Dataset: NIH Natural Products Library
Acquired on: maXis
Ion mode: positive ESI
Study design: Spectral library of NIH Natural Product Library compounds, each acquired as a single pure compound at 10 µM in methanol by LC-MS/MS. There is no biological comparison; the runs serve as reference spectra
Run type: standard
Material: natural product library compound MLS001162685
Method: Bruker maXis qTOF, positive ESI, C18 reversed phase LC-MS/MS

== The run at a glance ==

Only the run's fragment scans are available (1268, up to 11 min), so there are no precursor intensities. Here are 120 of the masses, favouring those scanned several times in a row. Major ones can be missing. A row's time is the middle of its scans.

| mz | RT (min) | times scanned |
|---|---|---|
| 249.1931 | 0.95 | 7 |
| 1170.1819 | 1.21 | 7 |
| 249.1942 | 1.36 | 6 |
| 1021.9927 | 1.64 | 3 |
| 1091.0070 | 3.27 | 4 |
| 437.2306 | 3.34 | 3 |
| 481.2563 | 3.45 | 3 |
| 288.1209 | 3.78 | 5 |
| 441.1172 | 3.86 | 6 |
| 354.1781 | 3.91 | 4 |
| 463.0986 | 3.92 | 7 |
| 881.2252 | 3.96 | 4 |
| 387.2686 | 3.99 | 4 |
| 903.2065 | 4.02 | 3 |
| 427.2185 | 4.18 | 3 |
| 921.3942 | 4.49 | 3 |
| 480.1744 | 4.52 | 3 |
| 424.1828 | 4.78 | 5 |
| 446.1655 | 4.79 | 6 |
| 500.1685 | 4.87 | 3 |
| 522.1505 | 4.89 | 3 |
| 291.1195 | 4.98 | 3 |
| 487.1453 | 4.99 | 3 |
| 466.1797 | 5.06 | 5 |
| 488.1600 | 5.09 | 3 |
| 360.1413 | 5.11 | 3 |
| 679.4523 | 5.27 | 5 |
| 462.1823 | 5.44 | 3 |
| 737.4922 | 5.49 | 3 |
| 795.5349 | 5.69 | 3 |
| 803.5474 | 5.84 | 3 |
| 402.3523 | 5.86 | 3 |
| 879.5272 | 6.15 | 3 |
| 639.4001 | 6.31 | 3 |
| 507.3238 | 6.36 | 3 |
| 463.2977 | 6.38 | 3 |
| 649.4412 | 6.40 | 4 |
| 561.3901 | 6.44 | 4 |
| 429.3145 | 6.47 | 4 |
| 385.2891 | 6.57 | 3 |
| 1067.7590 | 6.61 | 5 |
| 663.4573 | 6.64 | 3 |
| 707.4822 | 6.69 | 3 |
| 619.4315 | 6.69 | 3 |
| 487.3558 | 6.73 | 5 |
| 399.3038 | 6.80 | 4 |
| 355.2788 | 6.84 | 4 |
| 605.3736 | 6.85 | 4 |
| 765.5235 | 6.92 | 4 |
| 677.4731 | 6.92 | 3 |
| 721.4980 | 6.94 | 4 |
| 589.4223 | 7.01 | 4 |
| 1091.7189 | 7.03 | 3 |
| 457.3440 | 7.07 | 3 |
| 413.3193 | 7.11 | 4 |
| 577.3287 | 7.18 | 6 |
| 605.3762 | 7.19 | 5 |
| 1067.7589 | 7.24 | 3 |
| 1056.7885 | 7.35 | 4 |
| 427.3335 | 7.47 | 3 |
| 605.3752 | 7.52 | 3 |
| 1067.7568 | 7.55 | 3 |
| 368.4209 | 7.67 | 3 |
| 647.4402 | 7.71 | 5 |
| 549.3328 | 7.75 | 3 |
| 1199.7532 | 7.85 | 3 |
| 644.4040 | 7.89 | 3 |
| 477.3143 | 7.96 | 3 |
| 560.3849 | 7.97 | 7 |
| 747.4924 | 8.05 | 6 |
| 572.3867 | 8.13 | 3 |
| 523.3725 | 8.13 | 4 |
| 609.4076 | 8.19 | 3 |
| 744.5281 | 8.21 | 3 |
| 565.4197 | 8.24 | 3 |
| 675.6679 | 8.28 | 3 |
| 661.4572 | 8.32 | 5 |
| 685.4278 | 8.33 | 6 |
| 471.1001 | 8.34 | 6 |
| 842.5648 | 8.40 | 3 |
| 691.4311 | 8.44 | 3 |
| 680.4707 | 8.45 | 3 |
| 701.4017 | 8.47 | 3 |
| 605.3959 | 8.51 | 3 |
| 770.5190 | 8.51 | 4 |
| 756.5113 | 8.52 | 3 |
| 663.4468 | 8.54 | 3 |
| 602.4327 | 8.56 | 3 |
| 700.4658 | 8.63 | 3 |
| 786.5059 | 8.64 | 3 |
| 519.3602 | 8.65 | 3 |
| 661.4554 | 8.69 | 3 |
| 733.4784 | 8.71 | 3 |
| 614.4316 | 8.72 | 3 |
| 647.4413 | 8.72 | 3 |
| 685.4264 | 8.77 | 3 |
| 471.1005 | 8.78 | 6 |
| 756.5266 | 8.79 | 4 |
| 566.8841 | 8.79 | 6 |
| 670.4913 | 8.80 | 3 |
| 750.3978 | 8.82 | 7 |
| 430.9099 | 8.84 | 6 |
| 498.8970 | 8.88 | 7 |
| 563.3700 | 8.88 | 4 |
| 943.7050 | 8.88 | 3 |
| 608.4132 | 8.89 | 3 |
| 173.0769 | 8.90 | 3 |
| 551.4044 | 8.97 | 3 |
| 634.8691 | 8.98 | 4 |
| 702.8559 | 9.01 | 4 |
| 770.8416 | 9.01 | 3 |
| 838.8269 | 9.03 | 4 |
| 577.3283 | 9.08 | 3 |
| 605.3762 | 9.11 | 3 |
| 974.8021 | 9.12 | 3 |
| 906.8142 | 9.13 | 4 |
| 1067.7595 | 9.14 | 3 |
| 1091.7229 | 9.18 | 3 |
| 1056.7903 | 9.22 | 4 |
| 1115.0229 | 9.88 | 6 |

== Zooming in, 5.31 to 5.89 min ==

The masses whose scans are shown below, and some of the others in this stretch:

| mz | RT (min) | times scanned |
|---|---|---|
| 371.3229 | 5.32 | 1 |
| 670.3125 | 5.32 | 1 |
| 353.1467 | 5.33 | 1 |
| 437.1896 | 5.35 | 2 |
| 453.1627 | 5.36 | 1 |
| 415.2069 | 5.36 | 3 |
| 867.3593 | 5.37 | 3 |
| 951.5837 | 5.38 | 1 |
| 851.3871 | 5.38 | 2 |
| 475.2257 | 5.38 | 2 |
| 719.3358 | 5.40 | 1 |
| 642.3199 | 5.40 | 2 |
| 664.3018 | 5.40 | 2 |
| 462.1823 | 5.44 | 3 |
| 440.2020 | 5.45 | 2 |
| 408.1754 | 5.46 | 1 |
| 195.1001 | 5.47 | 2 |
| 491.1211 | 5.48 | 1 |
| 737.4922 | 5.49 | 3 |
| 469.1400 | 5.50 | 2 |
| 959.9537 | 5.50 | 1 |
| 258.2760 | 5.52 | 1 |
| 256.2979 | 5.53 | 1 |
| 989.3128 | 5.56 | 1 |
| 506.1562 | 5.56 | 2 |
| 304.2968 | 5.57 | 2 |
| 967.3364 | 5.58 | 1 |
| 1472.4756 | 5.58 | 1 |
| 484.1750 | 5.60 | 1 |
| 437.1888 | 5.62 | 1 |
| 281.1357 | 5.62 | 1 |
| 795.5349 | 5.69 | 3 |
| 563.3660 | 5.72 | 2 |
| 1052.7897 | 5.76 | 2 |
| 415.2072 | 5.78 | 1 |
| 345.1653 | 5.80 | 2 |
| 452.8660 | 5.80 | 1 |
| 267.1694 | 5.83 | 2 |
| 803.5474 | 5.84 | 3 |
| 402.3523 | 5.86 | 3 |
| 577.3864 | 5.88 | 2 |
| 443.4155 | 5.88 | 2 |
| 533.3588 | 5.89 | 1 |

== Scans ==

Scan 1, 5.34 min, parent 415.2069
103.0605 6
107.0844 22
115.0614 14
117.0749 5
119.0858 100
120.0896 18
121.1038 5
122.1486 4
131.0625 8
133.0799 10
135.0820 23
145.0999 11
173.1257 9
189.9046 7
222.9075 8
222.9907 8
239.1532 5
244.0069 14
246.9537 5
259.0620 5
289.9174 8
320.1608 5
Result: Tentatively CC(=O)OCC(=CC(=O)O)CCC1C(C=O)=CC(O)C2C(C)(C)CCCC12C or a related isomer (C22H32O6, [M+Na]+). This scan alone may not settle the call.
Chance of each structure for C22H32O6 [M+Na]+: CC(=O)OCC(=CC(=O)O)CCC1C(C=O)=CC(O)C2C(C)(C)CCCC12C 0.36; none of these 0.64
Peak formulas, by exact mass: 135.0820 C9H11O+; 119.0858 C9H11+

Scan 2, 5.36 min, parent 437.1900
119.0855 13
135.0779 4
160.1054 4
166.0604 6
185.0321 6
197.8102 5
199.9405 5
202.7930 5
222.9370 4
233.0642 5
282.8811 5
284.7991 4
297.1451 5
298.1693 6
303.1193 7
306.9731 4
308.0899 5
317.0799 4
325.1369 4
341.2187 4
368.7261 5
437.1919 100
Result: Elutes with scan 1, and the two masses fit one molecule, C22H32O6, as [M+Na]+ there and [M+2Na-H]+ here. Going by this scan only: Ion formula probably C24H30NaO6+. This scan alone may not settle the call.

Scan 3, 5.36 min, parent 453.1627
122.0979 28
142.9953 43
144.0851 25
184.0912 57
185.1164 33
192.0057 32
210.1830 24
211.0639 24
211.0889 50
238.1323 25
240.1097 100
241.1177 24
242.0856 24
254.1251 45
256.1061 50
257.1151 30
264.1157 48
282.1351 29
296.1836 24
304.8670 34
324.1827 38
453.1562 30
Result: Ion formula probably C28H25N2O2S+. This scan alone may not settle the call.

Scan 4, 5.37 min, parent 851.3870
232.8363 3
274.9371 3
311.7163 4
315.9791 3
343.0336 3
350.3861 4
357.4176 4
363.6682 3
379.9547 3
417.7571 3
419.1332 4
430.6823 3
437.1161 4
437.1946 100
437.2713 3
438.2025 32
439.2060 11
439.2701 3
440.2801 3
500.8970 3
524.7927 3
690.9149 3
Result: Ion formula probably C48H60NaO12+. This scan alone may not settle the call.

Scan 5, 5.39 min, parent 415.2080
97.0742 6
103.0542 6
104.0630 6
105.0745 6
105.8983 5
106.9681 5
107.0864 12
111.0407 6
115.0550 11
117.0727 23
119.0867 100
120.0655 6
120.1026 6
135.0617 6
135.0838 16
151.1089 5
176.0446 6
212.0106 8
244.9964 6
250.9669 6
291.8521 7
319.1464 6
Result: Tentatively CC(=O)OCC(=CC(=O)O)CCC1C(C=O)=CC(O)C2C(C)(C)CCCC12C or a related isomer (C22H32O6, [M+Na]+).
Chance of each structure for C22H32O6 [M+Na]+: CC(=O)OCC(=CC(=O)O)CCC1C(C=O)=CC(O)C2C(C)(C)CCCC12C 0.45; none of these 0.55
Peak formulas, by exact mass: 151.1089 C8H16NaO+; 119.0867 C9H11+; 115.0550 C9H7+; 111.0407 C4H8NaO2+; 107.0864 C8H11+; 103.0542 C8H7+

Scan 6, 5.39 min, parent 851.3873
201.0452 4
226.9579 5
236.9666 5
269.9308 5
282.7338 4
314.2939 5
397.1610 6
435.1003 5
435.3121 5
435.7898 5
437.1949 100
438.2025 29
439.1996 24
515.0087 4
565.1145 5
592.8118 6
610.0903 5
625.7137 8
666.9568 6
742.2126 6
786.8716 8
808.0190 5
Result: Ion formula probably C48H60NaO12+. This scan alone may not settle the call.
Peak formulas, by exact mass: 565.1145 C30H22NaO10+

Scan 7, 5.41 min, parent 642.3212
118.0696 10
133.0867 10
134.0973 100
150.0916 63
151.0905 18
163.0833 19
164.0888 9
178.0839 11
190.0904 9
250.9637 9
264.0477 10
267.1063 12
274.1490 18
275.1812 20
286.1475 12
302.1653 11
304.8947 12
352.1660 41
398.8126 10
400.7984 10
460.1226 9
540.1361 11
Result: Tentatively Cycloaspeptide A, CC(C)CC1N=C(O)C(Cc2ccccc2)N(C)C(=O)C(C)N=C(O)c2ccccc2N=C(O)C(Cc2ccc(O)cc2)N(C)C1=O or a related isomer (C36H43N5O6, [M+H]+).
Chance of each structure for C36H43N5O6 [M+H]+: Cycloaspeptide A, CC(C)CC1N=C(O)C(Cc2ccccc2)N(C)C(=O)C(C)N=C(O)c2ccccc2N=C(O)C(Cc2ccc(O)cc2)N(C)C1=O 0.45; none of these 0.55
Peak formulas, by exact mass: 460.1226 C23H18N5O6+ (loss of C13H26); 275.1812 C21H23+; 274.1490 C10H20N5O4+; 178.0839 C5H12N3O4+; 163.0833 C4H11N4O3+; 150.0916 C9H12NO+; 134.0973 C9H12N+

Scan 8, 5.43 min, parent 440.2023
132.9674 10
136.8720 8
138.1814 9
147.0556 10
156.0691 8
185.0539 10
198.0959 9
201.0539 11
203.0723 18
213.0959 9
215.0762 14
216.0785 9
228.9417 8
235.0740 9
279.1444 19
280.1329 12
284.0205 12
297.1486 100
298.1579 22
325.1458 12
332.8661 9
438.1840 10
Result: [M+H]+ of C25H29NO6; best candidate, uncertain: Cc1c(CC(=O)N2CCCC2C(=O)O)c(=O)oc2cc3c(cc12)CCC1(CCCCC1)O3.
Chance of each structure for C25H29NO6 [M+H]+: Cc1c(CC(=O)N2CCCC2C(=O)O)c(=O)oc2cc3c(cc12)CCC1(CCCCC1)O3 0.50; none of these 0.50
Peak formulas, by exact mass: 325.1458 C20H21O4+ (loss of C5H9NO2); 298.1579 C22H20N+; 297.1486 C19H21O3+ (loss of C6H9NO3); 280.1329 C18H18NO2+ (loss of C7H12O4); 235.0740 C16H11O2+; 203.0723 C12H11O3+; 201.0539 C12H9O3+; 198.0959 C6H16NO6+

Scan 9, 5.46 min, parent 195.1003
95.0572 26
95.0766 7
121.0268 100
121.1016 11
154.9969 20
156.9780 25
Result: Ion formula C11H15O3+; adduct and structure open. This scan alone may not settle the call. Much of the strong signal is not assigned to this ion.

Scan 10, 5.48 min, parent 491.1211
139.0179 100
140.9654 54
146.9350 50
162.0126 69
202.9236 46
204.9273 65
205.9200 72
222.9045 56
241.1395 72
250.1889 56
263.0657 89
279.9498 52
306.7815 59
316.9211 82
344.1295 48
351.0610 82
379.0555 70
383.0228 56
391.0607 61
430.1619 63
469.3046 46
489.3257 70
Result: Ion formula probably C24H22ClFN4NaO3+. Another ion of the same compound would help confirm this.

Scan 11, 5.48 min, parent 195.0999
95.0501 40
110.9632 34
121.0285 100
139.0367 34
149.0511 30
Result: Tentatively Butyl paraben, CCCCOC(=O)c1ccc(O)cc1 or a related isomer (C11H14O3, [M+H]+).
Chance of each structure for C11H14O3 [M+H]+: Butyl paraben, CCCCOC(=O)c1ccc(O)cc1 0.41; Butyl salicylate, CCCCOC(=O)c1ccccc1O 0.06; Isobutyl 4-hydroxybenzoate, CC(C)COC(=O)c1ccc(O)cc1 0.06; none of these 0.47
Peak formulas, by exact mass: 121.0285 C7H5O2+ (loss of C4H10O); 95.0501 C6H7O+ (loss of C5H8O2)

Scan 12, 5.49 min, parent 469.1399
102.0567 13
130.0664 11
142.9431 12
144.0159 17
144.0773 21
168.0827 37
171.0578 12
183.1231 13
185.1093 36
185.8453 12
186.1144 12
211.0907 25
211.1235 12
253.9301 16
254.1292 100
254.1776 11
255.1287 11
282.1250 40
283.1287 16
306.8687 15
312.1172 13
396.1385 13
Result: [M+H]+ of C24H22ClFN4O3; probably CC(C(=O)NCc1c(F)cccc1Cl)N1C(=O)N2CCc3c([nH]c4ccccc34)C2(C)C1=O or a near isomer.
Peak formulas, by exact mass: 396.1385 C23H23ClNO3+ (loss of CFN3); 183.1231 C8H15N4O+; 144.0773 C5H10N3O2+; 102.0567 C4H8NO2+

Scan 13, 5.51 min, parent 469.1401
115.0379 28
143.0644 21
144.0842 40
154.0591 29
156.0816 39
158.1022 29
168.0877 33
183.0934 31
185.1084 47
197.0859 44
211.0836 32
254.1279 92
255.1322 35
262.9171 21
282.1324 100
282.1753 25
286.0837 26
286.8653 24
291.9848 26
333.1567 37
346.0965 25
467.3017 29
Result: [M+H]+ of C24H22ClFN4O3; probably CC(C(=O)NCc1c(F)cccc1Cl)N1C(=O)N2CCc3c([nH]c4ccccc34)C2(C)C1=O or a near isomer.

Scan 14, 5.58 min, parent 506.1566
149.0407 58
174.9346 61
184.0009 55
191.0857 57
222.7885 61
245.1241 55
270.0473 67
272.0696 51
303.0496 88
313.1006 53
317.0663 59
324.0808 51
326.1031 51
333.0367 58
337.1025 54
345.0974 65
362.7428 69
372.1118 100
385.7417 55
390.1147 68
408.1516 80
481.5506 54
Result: [M+Na]+ of C26H29NO6S; best candidate, uncertain: CCCCc1cc(=O)oc2cc(C)cc(OCC(=O)NC(CSCc3ccccc3)C(=O)O)c12. Another ion of the same compound would help confirm this.
Peak formulas, by exact mass: 408.1516 C20H26NO6S+ (loss of C6H3Na); 345.0974 C22H17O2S+; 333.0367 C17H10NaO6+ (loss of C9H19NS); 317.0663 C20H13O2S+; 303.0496 C19H11O2S+

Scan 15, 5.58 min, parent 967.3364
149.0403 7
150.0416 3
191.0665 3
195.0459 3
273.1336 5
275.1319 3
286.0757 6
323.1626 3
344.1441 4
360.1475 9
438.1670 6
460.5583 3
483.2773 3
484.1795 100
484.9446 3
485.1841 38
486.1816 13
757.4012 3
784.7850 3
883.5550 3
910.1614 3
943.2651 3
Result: Appears at about the same time as scan 14, and the two masses fit one molecule, C26H29NO6S, as [M+Na]+ there and [2M+H]+ here. That would make the ion C52H59N2O12S2+.

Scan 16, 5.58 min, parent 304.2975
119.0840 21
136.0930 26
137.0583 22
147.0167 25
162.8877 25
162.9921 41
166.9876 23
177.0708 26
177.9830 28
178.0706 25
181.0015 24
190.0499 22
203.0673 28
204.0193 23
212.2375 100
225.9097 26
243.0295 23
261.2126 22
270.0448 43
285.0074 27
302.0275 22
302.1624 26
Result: Ion formula probably C21H38N+. This scan alone may not settle the call. Much of the strong signal is not assigned to this ion.

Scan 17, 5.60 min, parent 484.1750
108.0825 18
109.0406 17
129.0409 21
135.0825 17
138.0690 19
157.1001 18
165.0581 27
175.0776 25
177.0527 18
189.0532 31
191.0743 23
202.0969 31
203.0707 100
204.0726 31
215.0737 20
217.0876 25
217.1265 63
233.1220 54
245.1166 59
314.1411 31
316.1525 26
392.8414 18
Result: Appears at about the same time as scan 14, and the two masses fit one molecule, C26H29NO6S, as [M+Na]+ there and [M+H]+ here. [M+H]+ of C26H29NO6S; best candidate, uncertain: CCCCc1cc(=O)oc2cc(C)cc(OCC(=O)NC(CSCc3ccccc3)C(=O)O)c12.
Chance of each structure for C26H29NO6S [M+H]+: CCCCc1cc(=O)oc2cc(C)cc(OCC(=O)NC(CSCc3ccccc3)C(=O)O)c12 0.63; CCCCc1cc(=O)oc2c(C)c(OCC(=O)NC(CSCc3ccccc3)C(=O)O)ccc12 0.11; none of these 0.26
Peak formulas, by exact mass: 316.1525 C18H22NO4+ (loss of C8H8O2S); 245.1166 C15H17O3+; 233.1220 C11H21O3S+; 217.1265 C11H21O2S+; 215.0737 C10H15O3S+; 203.0707 C12H11O3+; 191.0743 C8H15O3S+; 189.0532 C11H9O3+; 165.0581 C6H13O3S+; 157.1001 C12H13+; 108.0825 C7H10N+

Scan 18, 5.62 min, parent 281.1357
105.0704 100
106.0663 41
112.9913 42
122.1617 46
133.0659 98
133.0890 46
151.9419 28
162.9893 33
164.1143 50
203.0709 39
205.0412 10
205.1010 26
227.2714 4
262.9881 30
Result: Ion formula probably C15H21O5+. This scan alone may not settle the call. Much of the strong signal is not assigned to this ion.

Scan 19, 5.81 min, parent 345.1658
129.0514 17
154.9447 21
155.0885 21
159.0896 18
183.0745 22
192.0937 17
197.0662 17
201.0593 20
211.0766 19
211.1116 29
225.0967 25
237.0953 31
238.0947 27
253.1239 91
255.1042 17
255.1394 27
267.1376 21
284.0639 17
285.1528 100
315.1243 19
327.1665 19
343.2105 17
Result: Ion formula probably C20H25O5+. This scan alone may not settle the call. Much of the strong signal is not assigned to this ion.

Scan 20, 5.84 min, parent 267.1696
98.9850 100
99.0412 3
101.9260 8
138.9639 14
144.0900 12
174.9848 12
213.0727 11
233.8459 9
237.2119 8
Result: Ion formula probably C12H28O4P+.
Chance of each structure for C12H27O4P [M+H]+: Tributyl phosphate, CCCCOP(=O)(OCCCC)OCCCC 0.10; none of these 0.90
Peak formulas, by exact mass: 98.9850 H4O4P+ (loss of C12H24)

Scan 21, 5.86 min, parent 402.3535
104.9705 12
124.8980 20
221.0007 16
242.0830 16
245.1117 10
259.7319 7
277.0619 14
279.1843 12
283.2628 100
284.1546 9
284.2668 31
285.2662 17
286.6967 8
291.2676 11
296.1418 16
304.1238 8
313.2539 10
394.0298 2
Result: Ion formula probably C23H48NO4+. This scan alone may not settle the call. Much of the strong signal is not assigned to this ion.

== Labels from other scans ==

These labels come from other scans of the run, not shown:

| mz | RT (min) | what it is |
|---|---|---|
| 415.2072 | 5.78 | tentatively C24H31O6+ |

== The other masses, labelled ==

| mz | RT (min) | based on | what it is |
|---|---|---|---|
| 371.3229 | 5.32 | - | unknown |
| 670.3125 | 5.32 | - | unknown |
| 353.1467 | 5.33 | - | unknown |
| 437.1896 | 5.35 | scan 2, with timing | tentatively C24H30NaO6+, though it may just be [M+2Na-H]+ of the molecule that gives 415.2069 (C22H32O6) |
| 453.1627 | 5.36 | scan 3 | tentatively C28H25N2O2S+ |
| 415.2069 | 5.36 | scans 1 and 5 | tentatively CC(=O)OCC(=CC(=O)O)CCC1C(C=O)=CC(O)C2C(C)(C)CCCC12C or an isomer, C22H32O6 [M+Na]+ |
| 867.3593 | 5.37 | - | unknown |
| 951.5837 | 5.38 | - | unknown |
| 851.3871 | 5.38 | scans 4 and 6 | tentatively C48H60NaO12+ |
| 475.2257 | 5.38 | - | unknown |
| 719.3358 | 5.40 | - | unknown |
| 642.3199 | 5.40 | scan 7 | tentatively Cycloaspeptide A or an isomer, C36H43N5O6 [M+H]+ |
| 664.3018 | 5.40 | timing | probably [M+Na]+ of the molecule that gives 642.3199 (tentatively Cycloaspeptide A or an isomer) |
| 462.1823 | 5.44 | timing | probably [M+Na]+ of the molecule that gives 440.2020 (C25H29NO6) |
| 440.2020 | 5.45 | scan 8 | tentatively Cc1c(CC(=O)N2CCCC2C(=O)O)c(=O)oc2cc3c(cc12)CCC1(CCCCC1)O3, C25H29NO6 [M+H]+ |
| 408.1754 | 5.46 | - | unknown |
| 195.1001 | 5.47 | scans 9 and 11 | tentatively Butyl paraben or an isomer, C11H14O3 [M+H]+ |
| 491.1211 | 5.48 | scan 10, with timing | probably [M+Na]+ of the molecule that gives 469.1400 (C24H22ClFN4O3) |
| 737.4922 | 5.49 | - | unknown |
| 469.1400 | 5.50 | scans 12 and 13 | likely CC(C(=O)NCc1c(F)cccc1Cl)N1C(=O)N2CCc3c([nH]c4ccccc34)C2(C)C1=O or an isomer, C24H22ClFN4O3 [M+H]+ |
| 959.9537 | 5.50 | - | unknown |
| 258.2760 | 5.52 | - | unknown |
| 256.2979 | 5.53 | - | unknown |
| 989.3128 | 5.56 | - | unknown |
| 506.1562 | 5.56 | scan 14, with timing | probably [M+Na]+ of the molecule that gives 484.1750 (C26H29NO6S) |
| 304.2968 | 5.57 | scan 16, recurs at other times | tentatively C21H38N+ (the spectrum may be mixed) (perhaps background, or a peak's tail) |
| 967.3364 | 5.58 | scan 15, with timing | probably [2M+H]+ of the molecule that gives 484.1750 (C26H29NO6S) |
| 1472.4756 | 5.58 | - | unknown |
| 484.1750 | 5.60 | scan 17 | tentatively CCCCc1cc(=O)oc2cc(C)cc(OCC(=O)NC(CSCc3ccccc3)C(=O)O)c12, C26H29NO6S [M+H]+ |
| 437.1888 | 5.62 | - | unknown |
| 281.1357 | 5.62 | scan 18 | tentatively C15H21O5+ (the spectrum may be mixed) |
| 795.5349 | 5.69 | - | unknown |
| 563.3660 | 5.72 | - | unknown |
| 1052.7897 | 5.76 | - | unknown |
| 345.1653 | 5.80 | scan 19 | tentatively C20H25O5+ (the spectrum may be mixed) |
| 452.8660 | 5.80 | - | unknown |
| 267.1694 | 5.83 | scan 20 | tentatively C12H28O4P+ |
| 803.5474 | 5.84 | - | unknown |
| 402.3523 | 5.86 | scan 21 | tentatively C23H48NO4+ (the spectrum may be mixed) |
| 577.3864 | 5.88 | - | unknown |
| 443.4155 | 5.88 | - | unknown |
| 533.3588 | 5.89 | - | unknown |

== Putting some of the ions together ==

- At 5.40 min, 2 masses probably come from one molecule, tentatively Cycloaspeptide A or an isomer (C36H43N5O6): 642.3199 [M+H]+ and 664.3018 [M+Na]+.
- At 5.45 min, 2 masses probably come from one molecule, tentatively Cc1c(CC(=O)N2CCCC2C(=O)O)c(=O)oc2cc3c(cc12)CCC1(CCCCC1)O3 (C25H29NO6): 440.2020 [M+H]+ and 462.1823 [M+Na]+.
- At 5.50 min, 2 masses probably come from one molecule, likely CC(C(=O)NCc1c(F)cccc1Cl)N1C(=O)N2CCc3c([nH]c4ccccc34)C2(C)C1=O or an isomer (C24H22ClFN4O3): 469.1400 [M+H]+ and 491.1211 [M+Na]+.
- At 5.60 min, 3 masses probably come from one molecule, tentatively CCCCc1cc(=O)oc2cc(C)cc(OCC(=O)NC(CSCc3ccccc3)C(=O)O)c12 (C26H29NO6S): 484.1750 [M+H]+, 506.1562 [M+Na]+ and 967.3364 [2M+H]+.